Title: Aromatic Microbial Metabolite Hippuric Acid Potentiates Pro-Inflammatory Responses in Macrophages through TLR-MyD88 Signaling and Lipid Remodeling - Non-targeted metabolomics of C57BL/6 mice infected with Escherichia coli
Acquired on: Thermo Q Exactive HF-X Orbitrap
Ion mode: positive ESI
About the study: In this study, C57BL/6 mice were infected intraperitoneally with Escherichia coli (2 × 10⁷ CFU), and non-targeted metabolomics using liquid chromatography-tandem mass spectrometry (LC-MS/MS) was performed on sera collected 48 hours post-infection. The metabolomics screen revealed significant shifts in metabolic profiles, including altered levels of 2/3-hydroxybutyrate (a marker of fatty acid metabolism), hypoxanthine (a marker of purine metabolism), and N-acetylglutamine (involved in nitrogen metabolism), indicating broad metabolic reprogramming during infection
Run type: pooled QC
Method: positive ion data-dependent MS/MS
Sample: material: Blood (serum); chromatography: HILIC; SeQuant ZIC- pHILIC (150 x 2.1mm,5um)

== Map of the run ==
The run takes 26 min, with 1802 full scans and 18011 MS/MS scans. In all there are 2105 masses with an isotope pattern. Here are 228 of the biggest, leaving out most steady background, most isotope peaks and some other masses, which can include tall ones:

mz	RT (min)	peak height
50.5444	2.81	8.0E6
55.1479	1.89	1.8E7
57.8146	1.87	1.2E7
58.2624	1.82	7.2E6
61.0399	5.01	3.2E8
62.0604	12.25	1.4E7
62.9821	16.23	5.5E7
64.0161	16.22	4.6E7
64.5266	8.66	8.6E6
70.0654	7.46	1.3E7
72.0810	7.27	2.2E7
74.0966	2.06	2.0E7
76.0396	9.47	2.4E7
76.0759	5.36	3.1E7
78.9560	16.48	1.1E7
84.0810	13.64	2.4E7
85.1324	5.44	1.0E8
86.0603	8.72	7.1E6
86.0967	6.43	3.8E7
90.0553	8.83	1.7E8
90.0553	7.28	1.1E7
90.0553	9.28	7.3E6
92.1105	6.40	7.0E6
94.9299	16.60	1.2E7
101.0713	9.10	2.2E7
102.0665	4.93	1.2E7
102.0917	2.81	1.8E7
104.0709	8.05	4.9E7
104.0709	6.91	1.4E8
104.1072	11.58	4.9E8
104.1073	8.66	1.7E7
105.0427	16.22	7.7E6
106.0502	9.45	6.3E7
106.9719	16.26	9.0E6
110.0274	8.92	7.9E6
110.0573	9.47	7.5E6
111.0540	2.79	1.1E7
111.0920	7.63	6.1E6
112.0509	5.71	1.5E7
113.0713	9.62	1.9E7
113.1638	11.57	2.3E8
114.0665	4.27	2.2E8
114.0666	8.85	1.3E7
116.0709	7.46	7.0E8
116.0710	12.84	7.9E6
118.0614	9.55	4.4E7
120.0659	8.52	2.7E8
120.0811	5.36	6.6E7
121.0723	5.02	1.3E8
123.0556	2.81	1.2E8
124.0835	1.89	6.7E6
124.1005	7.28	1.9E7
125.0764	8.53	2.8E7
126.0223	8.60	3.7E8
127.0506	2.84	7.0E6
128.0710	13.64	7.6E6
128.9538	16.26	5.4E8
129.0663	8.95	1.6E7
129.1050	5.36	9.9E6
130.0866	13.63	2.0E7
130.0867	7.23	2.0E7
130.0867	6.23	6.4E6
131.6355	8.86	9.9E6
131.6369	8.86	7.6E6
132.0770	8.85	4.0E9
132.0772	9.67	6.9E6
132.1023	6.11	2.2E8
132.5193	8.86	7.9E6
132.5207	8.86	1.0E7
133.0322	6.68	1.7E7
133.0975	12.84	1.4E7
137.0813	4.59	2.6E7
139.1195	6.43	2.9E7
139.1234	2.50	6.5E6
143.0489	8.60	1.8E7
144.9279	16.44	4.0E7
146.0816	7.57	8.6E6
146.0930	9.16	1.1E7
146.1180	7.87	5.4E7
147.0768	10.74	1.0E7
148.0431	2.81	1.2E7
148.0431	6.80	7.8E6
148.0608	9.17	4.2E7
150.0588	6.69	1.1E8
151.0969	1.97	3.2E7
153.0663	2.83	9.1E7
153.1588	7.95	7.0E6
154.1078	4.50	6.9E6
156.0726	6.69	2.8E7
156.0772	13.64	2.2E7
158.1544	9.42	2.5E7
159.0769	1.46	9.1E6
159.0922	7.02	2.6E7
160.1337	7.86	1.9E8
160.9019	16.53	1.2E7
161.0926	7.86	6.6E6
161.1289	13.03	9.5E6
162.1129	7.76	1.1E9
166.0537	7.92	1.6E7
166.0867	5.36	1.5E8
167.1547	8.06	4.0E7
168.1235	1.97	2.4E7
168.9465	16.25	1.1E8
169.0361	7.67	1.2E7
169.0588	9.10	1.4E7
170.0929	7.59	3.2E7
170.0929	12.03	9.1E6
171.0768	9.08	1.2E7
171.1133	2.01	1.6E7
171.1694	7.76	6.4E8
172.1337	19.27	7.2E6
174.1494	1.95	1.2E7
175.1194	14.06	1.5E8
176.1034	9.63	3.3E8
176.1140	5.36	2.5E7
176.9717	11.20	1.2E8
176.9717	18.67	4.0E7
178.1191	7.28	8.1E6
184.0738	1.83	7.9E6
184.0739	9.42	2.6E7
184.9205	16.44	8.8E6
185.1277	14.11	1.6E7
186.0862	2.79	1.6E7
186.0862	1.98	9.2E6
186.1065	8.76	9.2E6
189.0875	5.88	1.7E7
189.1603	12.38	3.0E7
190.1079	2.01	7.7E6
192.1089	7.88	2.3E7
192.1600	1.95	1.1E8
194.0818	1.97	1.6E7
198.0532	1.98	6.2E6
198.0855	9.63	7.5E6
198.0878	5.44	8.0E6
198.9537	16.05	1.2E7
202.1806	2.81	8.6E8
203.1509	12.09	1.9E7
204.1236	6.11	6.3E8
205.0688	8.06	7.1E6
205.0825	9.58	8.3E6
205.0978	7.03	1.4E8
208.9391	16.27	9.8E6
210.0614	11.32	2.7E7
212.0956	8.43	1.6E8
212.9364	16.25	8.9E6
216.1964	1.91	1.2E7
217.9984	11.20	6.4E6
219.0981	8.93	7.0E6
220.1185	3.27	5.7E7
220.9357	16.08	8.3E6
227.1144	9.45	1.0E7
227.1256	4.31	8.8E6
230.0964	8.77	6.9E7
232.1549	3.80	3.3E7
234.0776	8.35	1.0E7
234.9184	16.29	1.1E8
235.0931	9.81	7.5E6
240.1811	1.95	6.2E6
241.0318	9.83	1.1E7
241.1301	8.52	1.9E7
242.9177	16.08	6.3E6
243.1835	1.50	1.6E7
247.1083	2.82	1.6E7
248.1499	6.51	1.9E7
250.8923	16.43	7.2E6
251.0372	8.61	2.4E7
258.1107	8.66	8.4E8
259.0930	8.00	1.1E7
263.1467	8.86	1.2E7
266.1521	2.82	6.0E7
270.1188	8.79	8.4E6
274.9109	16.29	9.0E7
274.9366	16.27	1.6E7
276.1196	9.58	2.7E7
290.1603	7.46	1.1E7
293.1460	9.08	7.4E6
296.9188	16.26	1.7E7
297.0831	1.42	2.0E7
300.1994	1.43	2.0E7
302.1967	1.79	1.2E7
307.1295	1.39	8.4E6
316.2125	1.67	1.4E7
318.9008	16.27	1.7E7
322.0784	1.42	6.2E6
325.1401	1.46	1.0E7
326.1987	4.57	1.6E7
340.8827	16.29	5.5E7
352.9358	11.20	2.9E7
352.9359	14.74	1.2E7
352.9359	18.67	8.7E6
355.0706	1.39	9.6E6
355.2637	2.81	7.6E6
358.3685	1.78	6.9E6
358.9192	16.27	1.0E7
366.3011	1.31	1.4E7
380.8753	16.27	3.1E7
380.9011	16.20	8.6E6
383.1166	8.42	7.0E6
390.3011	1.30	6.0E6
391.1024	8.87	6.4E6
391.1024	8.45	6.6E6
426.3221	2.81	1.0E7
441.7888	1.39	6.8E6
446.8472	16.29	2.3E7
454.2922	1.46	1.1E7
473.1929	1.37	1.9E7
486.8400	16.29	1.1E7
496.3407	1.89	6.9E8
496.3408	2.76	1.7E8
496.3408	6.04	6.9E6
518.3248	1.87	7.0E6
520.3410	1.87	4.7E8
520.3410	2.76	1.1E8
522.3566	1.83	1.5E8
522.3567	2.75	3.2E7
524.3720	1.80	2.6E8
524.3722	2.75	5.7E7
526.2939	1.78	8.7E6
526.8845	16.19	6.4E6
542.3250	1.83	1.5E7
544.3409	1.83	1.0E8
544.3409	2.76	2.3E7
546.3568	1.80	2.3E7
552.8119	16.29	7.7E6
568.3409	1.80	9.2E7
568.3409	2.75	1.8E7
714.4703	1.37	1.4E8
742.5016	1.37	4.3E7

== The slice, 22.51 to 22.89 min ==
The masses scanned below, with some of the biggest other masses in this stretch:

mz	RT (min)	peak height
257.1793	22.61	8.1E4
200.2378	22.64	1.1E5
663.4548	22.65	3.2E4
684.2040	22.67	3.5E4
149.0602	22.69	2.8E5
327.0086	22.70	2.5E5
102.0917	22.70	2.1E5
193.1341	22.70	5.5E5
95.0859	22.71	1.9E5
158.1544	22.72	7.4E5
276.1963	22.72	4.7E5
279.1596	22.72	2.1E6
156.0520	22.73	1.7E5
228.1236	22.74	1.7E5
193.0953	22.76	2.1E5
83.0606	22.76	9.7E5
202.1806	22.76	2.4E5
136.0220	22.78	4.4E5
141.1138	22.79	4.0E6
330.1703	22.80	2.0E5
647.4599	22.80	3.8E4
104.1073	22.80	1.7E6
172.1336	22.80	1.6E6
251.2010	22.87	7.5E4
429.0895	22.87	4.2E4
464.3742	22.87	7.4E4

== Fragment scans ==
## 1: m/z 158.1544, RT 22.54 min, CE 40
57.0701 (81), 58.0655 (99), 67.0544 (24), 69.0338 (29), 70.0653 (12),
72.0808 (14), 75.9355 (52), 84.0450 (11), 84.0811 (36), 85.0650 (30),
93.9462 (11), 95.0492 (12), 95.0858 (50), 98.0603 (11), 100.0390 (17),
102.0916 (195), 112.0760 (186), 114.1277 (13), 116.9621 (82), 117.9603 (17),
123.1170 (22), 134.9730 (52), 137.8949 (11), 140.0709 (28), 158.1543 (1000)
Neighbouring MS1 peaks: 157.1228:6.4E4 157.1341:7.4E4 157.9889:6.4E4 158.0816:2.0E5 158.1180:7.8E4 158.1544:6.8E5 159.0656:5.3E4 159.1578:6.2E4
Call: Best ion formula, uncertain: C9H20NO+. Confidence 0.59.
Fragment ions:
  158.1543 C9H20NO+ precursor
  123.1170 C9H15+ loss of H2O + NH3
  114.1277 C7H16N+ loss of C2H4O
  102.0916 C5H12NO+ loss of C4H8
  95.0858 C7H11+
  85.0650 C5H9O+ loss of C4H11N
  84.0811 C5H10N+ loss of C4H10O
  72.0808 C4H10N+ loss of C5H10O
  70.0653 C4H8N+ loss of C5H12O
  69.0338 C4H5O+
  67.0544 C5H7+
  58.0655 C3H8N+ loss of C6H12O
  57.0701 C4H9+ loss of C5H11NO

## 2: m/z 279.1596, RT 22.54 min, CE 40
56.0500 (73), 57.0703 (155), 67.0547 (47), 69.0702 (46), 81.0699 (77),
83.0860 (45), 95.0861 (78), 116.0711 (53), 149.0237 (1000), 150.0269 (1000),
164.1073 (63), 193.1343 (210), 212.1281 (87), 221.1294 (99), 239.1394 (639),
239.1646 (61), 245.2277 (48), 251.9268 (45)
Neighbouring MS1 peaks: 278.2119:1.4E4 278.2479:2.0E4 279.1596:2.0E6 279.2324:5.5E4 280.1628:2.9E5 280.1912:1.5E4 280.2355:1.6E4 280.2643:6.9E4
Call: Composition C16H23O4+; not identified further. Much of the strong signal is not assigned to this ion.

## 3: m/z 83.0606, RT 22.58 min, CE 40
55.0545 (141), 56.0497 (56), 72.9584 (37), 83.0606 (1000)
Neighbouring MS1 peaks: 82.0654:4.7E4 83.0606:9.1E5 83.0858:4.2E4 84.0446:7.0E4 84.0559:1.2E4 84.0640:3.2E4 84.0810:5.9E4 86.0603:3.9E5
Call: Ion C4H7N2+, likely [M+H]+ of C4H6N2; structure open.

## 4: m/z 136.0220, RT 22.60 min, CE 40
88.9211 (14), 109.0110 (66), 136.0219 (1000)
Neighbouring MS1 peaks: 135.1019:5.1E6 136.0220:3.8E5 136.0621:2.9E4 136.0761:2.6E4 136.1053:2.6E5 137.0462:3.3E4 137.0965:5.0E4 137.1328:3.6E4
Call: Composition C7H6NS+; not identified further. Confidence 0.92. Likely class: Benzothiazoles. A better scan would help confirm this.
Fragment ions:
  136.0219 C7H6NS+ precursor
  109.0110 C6H5S+ loss of HCN

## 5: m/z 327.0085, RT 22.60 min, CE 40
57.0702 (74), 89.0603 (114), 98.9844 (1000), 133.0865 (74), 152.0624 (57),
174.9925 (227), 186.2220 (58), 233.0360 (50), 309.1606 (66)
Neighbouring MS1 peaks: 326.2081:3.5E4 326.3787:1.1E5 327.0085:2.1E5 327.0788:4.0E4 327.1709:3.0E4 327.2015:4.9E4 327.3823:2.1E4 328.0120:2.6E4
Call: Composition C9H19Cl3O4P+; not identified further. Confidence 0.98. Likely class: Organic phosphoric acids and derivatives.
Fragment ions:
  57.0702 C4H9+
Candidates for C9H18Cl3O4P [M+H]+, with the chance of each:
  Tris(1-chloro-2-propyl)phosphate, CC(CCl)OP(=O)(OC(C)CCl)OC(C)CCl 0.28
  bis(1-chloropropan-2-yl) 2-chloropropyl phosphate, CC(Cl)COP(=O)(OC(C)CCl)OC(C)CCl 0.05
  Tris(2-chloropropyl) phosphate, CC(Cl)COP(=O)(OCC(C)Cl)OCC(C)Cl 0.04
  other 0.63

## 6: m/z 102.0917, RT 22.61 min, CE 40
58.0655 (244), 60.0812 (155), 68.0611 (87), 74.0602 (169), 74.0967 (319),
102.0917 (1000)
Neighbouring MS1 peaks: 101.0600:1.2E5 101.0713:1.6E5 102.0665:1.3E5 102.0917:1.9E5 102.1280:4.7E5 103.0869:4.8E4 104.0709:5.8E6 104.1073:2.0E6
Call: Composition C5H12NO+; not identified further. Confidence 0.94.
Fragment ions:
  102.0917 C5H12NO+ precursor
  74.0967 C4H12N+ loss of CO
  74.0602 C3H8NO+ loss of C2H4
  60.0812 C3H10N+ loss of C2H2O
  58.0655 C3H8N+ loss of C2H4O

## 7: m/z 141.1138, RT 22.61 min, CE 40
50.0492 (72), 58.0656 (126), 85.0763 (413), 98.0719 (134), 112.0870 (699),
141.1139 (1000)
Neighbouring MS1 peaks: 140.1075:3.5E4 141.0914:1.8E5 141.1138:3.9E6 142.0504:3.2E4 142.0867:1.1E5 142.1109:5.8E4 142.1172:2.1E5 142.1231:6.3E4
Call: [M+H]+ of C6H12N4; probably Methenamine, C1N2CN3CN1CN(C2)C3 or a near isomer. Confidence 0.89. Likely class: Diazinanes.
Fragment ions:
  141.1139 C6H13N4+ precursor
  112.0870 C5H10N3+ loss of CH3N
  98.0719 C4H8N3+ loss of C2H5N
  85.0763 C4H9N2+ loss of C2H4N2
  58.0656 C3H8N+ loss of C3H5N3
Candidates for C6H12N4 [M+H]+, with the chance of each:
  Methenamine, C1N2CN3CN1CN(C2)C3 0.45
  other 0.55

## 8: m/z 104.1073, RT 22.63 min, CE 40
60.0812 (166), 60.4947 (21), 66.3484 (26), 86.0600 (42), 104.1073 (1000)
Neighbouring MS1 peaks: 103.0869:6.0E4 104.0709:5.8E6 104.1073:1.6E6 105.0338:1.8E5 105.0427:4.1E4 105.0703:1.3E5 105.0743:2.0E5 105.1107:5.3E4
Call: [M]+ of C5H14NO; probably Choline, C[N+](C)(C)CCO or a near isomer. Confidence 0.84. Likely class: Organonitrogen compounds. The spectrum may be mixed.
Fragment ions:
  104.1073 C5H14NO+ precursor
  60.0812 C3H10N+ loss of C2H4O
Candidates for C5H14NO [M]+, with the chance of each:
  Choline, C[N+](C)(C)CCO 0.45
  other 0.55

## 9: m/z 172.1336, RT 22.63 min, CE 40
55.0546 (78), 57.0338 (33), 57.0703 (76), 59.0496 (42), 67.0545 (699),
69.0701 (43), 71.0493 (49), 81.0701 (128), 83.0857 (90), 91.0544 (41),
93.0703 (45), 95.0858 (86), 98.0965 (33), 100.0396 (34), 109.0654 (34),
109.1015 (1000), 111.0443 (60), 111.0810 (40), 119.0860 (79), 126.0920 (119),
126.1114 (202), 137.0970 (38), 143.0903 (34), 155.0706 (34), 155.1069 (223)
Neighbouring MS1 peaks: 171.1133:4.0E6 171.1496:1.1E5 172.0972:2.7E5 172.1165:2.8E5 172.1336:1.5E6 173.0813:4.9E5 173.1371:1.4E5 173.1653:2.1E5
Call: Composition C9H18NO2+; not identified further. Confidence 1.00.
Fragment ions:
  155.1069 C9H15O2+ loss of NH3
  119.0860 C9H11+ loss of 2 H2O + NH3
  111.0810 C7H11O+ loss of C2H7NO
  109.1015 C8H13+ loss of CH5NO2
  95.0858 C7H11+ loss of C2H7NO2
  93.0703 C7H9+
  91.0544 C7H7+
  83.0857 C6H11+ loss of C3H7NO2
  81.0701 C6H9+ loss of C3H9NO2
  71.0493 C4H7O+ loss of C5H11NO
  69.0701 C5H9+ loss of C4H9NO2
  67.0545 C5H7+ loss of C4H11NO2
  59.0496 C3H7O+ loss of C6H11NO
  57.0703 C4H9+ loss of C5H9NO2
  55.0546 C4H7+ loss of C5H11NO2

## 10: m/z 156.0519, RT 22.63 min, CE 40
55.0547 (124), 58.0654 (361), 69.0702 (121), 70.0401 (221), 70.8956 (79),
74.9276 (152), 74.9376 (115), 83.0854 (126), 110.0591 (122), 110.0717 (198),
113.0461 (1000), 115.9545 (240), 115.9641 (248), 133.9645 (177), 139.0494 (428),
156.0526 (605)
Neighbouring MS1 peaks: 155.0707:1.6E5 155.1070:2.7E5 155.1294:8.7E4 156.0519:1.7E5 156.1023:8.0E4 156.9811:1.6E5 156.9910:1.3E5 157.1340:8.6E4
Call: Best ion formula, uncertain: C4H6N5O2+. This spectrum alone may not be enough to confirm it. The spectrum may be mixed.

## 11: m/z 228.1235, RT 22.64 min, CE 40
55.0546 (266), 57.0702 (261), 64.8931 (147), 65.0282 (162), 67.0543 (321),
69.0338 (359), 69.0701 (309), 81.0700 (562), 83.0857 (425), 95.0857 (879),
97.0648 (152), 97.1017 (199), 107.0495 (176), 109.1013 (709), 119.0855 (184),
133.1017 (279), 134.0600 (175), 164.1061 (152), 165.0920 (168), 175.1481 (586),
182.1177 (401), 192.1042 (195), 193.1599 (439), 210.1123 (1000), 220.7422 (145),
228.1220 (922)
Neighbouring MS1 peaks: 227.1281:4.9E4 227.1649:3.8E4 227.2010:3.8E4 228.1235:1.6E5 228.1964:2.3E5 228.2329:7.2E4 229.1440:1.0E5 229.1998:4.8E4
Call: Composition C11H18NO4+; not identified further. Confidence 1.00.
Fragment ions:
  228.1220 C11H18NO4+ precursor
  210.1123 C11H16NO3+ loss of H2O
  182.1177 C10H16NO2+ loss of CH2O2
  165.0920 C10H13O2+ loss of CH5NO2
  134.0600 C8H8NO+
  133.1017 C10H13+ loss of CH5NO4
  119.0855 C9H11+ loss of C2H7NO4
  109.1013 C8H13+ loss of C3H5NO4
  107.0495 C7H7O+ loss of C4H11NO3
  97.1017 C7H13+ loss of C4H5NO4
  97.0648 C6H9O+ loss of C5H9NO3
  95.0857 C7H11+ loss of C4H7NO4
  83.0857 C6H11+ loss of C5H7NO4
  81.0700 C6H9+ loss of C5H9NO4
  69.0701 C5H9+ loss of C6H9NO4
  69.0338 C4H5O+ loss of C7H13NO3
  67.0543 C5H7+ loss of C6H11NO4
  57.0702 C4H9+ loss of C7H9NO4
  55.0546 C4H7+ loss of C7H11NO4

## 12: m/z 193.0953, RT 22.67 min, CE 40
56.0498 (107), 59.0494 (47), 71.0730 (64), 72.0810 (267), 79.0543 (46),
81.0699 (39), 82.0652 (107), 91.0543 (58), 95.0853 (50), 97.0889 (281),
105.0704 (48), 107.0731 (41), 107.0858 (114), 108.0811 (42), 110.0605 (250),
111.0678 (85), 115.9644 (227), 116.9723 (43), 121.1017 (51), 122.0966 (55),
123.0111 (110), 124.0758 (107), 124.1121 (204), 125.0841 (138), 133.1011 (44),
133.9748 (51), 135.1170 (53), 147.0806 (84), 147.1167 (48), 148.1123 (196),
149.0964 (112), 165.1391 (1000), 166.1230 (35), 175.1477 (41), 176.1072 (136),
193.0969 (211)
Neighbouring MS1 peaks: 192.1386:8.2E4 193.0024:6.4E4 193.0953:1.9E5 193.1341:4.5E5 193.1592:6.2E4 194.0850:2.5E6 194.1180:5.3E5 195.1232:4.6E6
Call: Composition C8H14N2NaO2+; not identified further. Another ion of the same compound would help confirm this. The spectrum may be mixed.

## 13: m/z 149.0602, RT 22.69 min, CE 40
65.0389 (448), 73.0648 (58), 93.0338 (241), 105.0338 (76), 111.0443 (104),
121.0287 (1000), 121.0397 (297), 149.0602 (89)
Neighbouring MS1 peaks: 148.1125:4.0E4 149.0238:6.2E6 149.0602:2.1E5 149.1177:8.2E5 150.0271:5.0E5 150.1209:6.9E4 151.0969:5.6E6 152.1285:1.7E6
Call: Composition C9H9O2+; not identified further. Confidence 1.00.
Fragment ions:
  149.0602 C9H9O2+ precursor
  121.0287 C7H5O2+ loss of C2H4
  111.0443 C6H7O2+ loss of C3H2
  105.0338 C7H5O+ loss of C2H4O
  93.0338 C6H5O+ loss of C3H4O
  65.0389 C5H5+ loss of C4H4O2
Candidates for C9H10O3 [M+H-H2O]+, with the chance of each:
  Ethyl salicylate, CCOC(=O)c1ccccc1O 0.11
  2-Ethoxybenzoic acid, CCOc1ccccc1C(=O)O 0.03
  other 0.86

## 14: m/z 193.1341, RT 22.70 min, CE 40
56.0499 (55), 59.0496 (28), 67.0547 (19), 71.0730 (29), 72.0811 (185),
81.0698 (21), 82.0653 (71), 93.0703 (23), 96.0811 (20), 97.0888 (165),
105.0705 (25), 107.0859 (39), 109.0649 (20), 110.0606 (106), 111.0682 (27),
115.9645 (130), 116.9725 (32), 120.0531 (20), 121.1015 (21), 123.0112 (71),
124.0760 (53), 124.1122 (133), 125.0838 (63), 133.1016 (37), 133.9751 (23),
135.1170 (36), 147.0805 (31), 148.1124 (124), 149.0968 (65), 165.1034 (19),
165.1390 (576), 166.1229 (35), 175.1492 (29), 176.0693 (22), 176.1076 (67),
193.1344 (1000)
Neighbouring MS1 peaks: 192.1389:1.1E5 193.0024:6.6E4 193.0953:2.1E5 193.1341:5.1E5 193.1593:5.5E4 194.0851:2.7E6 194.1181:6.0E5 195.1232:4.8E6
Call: Composition C11H17N2O+; not identified further. Confidence 0.94.
Fragment ions:
  193.1344 C11H17N2O+ precursor
  176.1076 C11H14NO+ loss of NH3
  166.1229 C10H16NO+ loss of HCN
  165.1390 C10H17N2+ loss of CO
  149.0968 C10H13O+ loss of CH4N2
  148.1124 C10H14N+ loss of CH3NO
  147.0805 C10H11O+ loss of CH6N2
  135.1170 C10H15+ loss of CH2N2O
  133.1016 C10H13+ loss of CH4N2O
  124.1122 C8H14N+ loss of C3H3NO
  124.0760 C7H10NO+ loss of C4H7N
  110.0606 C6H8NO+ loss of C5H9N
  107.0859 C8H11+ loss of C3H6N2O
  105.0705 C8H9+ loss of C3H8N2O
  82.0653 C5H8N+ loss of C6H9NO
  72.0811 C4H10N+ loss of C7H7NO
  59.0496 C3H7O+ loss of C8H10N2
  56.0499 C3H6N+ loss of C8H11NO

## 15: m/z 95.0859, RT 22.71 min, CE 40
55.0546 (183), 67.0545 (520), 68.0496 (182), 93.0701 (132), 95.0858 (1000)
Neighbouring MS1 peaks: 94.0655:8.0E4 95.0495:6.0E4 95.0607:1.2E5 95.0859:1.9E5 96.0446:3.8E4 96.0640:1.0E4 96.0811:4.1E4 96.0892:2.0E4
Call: Composition C7H11+; not identified further. Confidence 0.99.
Fragment ions:
  95.0858 C7H11+ precursor
  67.0545 C5H7+ loss of C2H4
  55.0546 C4H7+ loss of C3H4

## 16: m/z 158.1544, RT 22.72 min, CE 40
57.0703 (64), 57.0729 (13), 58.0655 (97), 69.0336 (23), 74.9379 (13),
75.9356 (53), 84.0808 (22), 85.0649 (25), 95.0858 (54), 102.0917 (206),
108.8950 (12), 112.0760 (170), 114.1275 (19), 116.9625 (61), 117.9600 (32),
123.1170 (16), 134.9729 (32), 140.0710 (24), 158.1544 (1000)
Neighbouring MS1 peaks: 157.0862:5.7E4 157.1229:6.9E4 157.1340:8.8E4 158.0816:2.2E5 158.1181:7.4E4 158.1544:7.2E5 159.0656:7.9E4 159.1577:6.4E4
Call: Composition C9H20NO+; not identified further. Confidence 0.92.
Fragment ions:
  158.1544 C9H20NO+ precursor
  123.1170 C9H15+ loss of H2O + NH3
  114.1275 C7H16N+ loss of C2H4O
  102.0917 C5H12NO+ loss of C4H8
  95.0858 C7H11+
  85.0649 C5H9O+ loss of C4H11N
  84.0808 C5H10N+ loss of C4H10O
  69.0336 C4H5O+
  58.0655 C3H8N+ loss of C6H12O
  57.0703 C4H9+ loss of C5H11NO

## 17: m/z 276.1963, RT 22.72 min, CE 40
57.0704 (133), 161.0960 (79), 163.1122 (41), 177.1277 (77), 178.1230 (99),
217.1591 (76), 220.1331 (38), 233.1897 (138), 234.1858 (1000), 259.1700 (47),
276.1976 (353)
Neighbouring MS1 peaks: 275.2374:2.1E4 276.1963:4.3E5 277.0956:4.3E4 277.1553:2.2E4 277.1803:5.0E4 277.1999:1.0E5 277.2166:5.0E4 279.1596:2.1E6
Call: Composition C17H26NO2+; not identified further. Confidence 0.93.
Fragment ions:
  276.1976 C17H26NO2+ precursor
  259.1700 C17H23O2+ loss of NH3
  234.1858 C15H24NO+ loss of C2H2O
  217.1591 C15H21O+ loss of C2H5NO
  178.1230 C11H16NO+ loss of C6H10O
  177.1277 C12H17O+ loss of C5H9NO
  163.1122 C11H15O+ loss of C6H11NO
  161.0960 C11H13O+ loss of C6H13NO
  57.0704 C4H9+
Candidates for C17H25NO2 [M+H]+, with the chance of each:
  CC(C)(C)c1cc(C2CC(=O)N2)cc(C(C)(C)C)c1O (in silico) 0.10
  3-(3,5-ditert-butyl-2-hydroxyphenyl)prop-2-enamide, CC(C)(C)c1cc(C=CC(N)=O)c(O)c(C(C)(C)C)c1 0.03
  other 0.87

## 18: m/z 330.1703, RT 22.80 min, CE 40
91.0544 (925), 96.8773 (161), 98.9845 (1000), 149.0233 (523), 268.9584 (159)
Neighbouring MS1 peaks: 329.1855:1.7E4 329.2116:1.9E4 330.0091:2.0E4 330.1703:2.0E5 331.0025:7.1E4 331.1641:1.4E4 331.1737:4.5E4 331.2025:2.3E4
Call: Best ion formula, uncertain: C19H24NO4+. Confidence 0.80.
Fragment ions:
  149.0233 C8H5O3+ loss of C11H19NO
  91.0544 C7H7+

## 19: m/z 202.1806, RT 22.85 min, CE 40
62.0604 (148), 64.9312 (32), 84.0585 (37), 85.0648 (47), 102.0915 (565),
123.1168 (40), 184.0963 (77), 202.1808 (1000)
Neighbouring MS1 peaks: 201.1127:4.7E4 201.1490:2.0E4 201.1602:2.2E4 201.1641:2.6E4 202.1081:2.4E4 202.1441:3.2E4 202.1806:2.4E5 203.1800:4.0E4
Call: Tentatively 4-Hydroxy-1-(2-hydroxyethyl)-2,2,6,6-tetramethylpiperidine, CC1(C)CC(O)CC(C)(C)N1CCO or a related isomer (C11H23NO2, [M+H]+). Confidence 0.52.
Fragment ions:
  202.1808 C11H24NO2+ precursor
  123.1168 C9H15+
  102.0915 C5H12NO+ loss of C6H12O
  85.0648 C5H9O+ loss of C6H15NO
  62.0604 C2H8NO+ loss of C9H16O
Candidates for C11H23NO2 [M+H]+, with the chance of each:
  4-Hydroxy-1-(2-hydroxyethyl)-2,2,6,6-tetramethylpiperidine, CC1(C)CC(O)CC(C)(C)N1CCO 0.39
  1-(2-hydroxyethyl)-2,2,5,6-tetramethylpiperidin-4-ol, CC1C(O)CC(C)(C)N(CCO)C1C 0.04
  1-(2-hydroxyethyl)-2,2,5,5-tetramethylpiperidin-4-ol, CC1(C)CN(CCO)C(C)(C)CC1O 0.04
  other 0.53

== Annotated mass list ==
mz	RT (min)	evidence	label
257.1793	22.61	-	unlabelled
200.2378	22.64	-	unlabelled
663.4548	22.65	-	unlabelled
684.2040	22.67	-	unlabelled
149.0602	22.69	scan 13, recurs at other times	C9H9O2+ (perhaps background, or a peak's tail)
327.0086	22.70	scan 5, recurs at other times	C9H19Cl3O4P+ (perhaps background, or a peak's tail)
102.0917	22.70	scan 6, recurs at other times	C5H12NO+ (perhaps background, or a peak's tail)
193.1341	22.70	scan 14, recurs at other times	C11H17N2O+ (perhaps background, or a peak's tail)
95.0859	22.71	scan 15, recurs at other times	C7H11+ (perhaps background, or a peak's tail)
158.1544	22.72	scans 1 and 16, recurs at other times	tentatively C9H20NO+ (perhaps background, or a peak's tail)
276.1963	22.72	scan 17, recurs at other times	C17H26NO2+ (perhaps background, or a peak's tail)
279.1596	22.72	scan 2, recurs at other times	probably C16H23O4+ (the spectrum may be mixed) (perhaps background, or a peak's tail)
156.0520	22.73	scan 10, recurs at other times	tentatively C4H6N5O2+ (the spectrum may be mixed) (perhaps background, or a peak's tail)
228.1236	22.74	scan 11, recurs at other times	C11H18NO4+ (perhaps background, or a peak's tail)
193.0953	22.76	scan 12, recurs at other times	probably C8H14N2NaO2+ (the spectrum may be mixed) (perhaps background, or a peak's tail)
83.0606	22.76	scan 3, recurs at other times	probably C4H6N2 [M+H]+ (perhaps background, or a peak's tail)
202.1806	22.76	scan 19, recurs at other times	tentatively 4-Hydroxy-1-(2-hydroxyethyl)-2,2,6,6-tetramethylpiperidine or an isomer, C11H23NO2 [M+H]+, usually a lab contaminant (perhaps background, or a peak's tail)
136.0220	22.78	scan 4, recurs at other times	probably C7H6NS+ (perhaps background, or a peak's tail)
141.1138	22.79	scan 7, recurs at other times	likely Methenamine or an isomer, C6H12N4 [M+H]+, usually a lab contaminant (perhaps background, or a peak's tail)
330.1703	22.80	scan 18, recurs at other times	tentatively C19H24NO4+ (perhaps background, or a peak's tail)
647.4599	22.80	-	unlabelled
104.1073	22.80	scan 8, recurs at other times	likely Choline or an isomer, C5H14NO [M]+ (the spectrum may be mixed) (perhaps background, or a peak's tail)
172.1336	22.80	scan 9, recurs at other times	C9H18NO2+ (perhaps background, or a peak's tail)
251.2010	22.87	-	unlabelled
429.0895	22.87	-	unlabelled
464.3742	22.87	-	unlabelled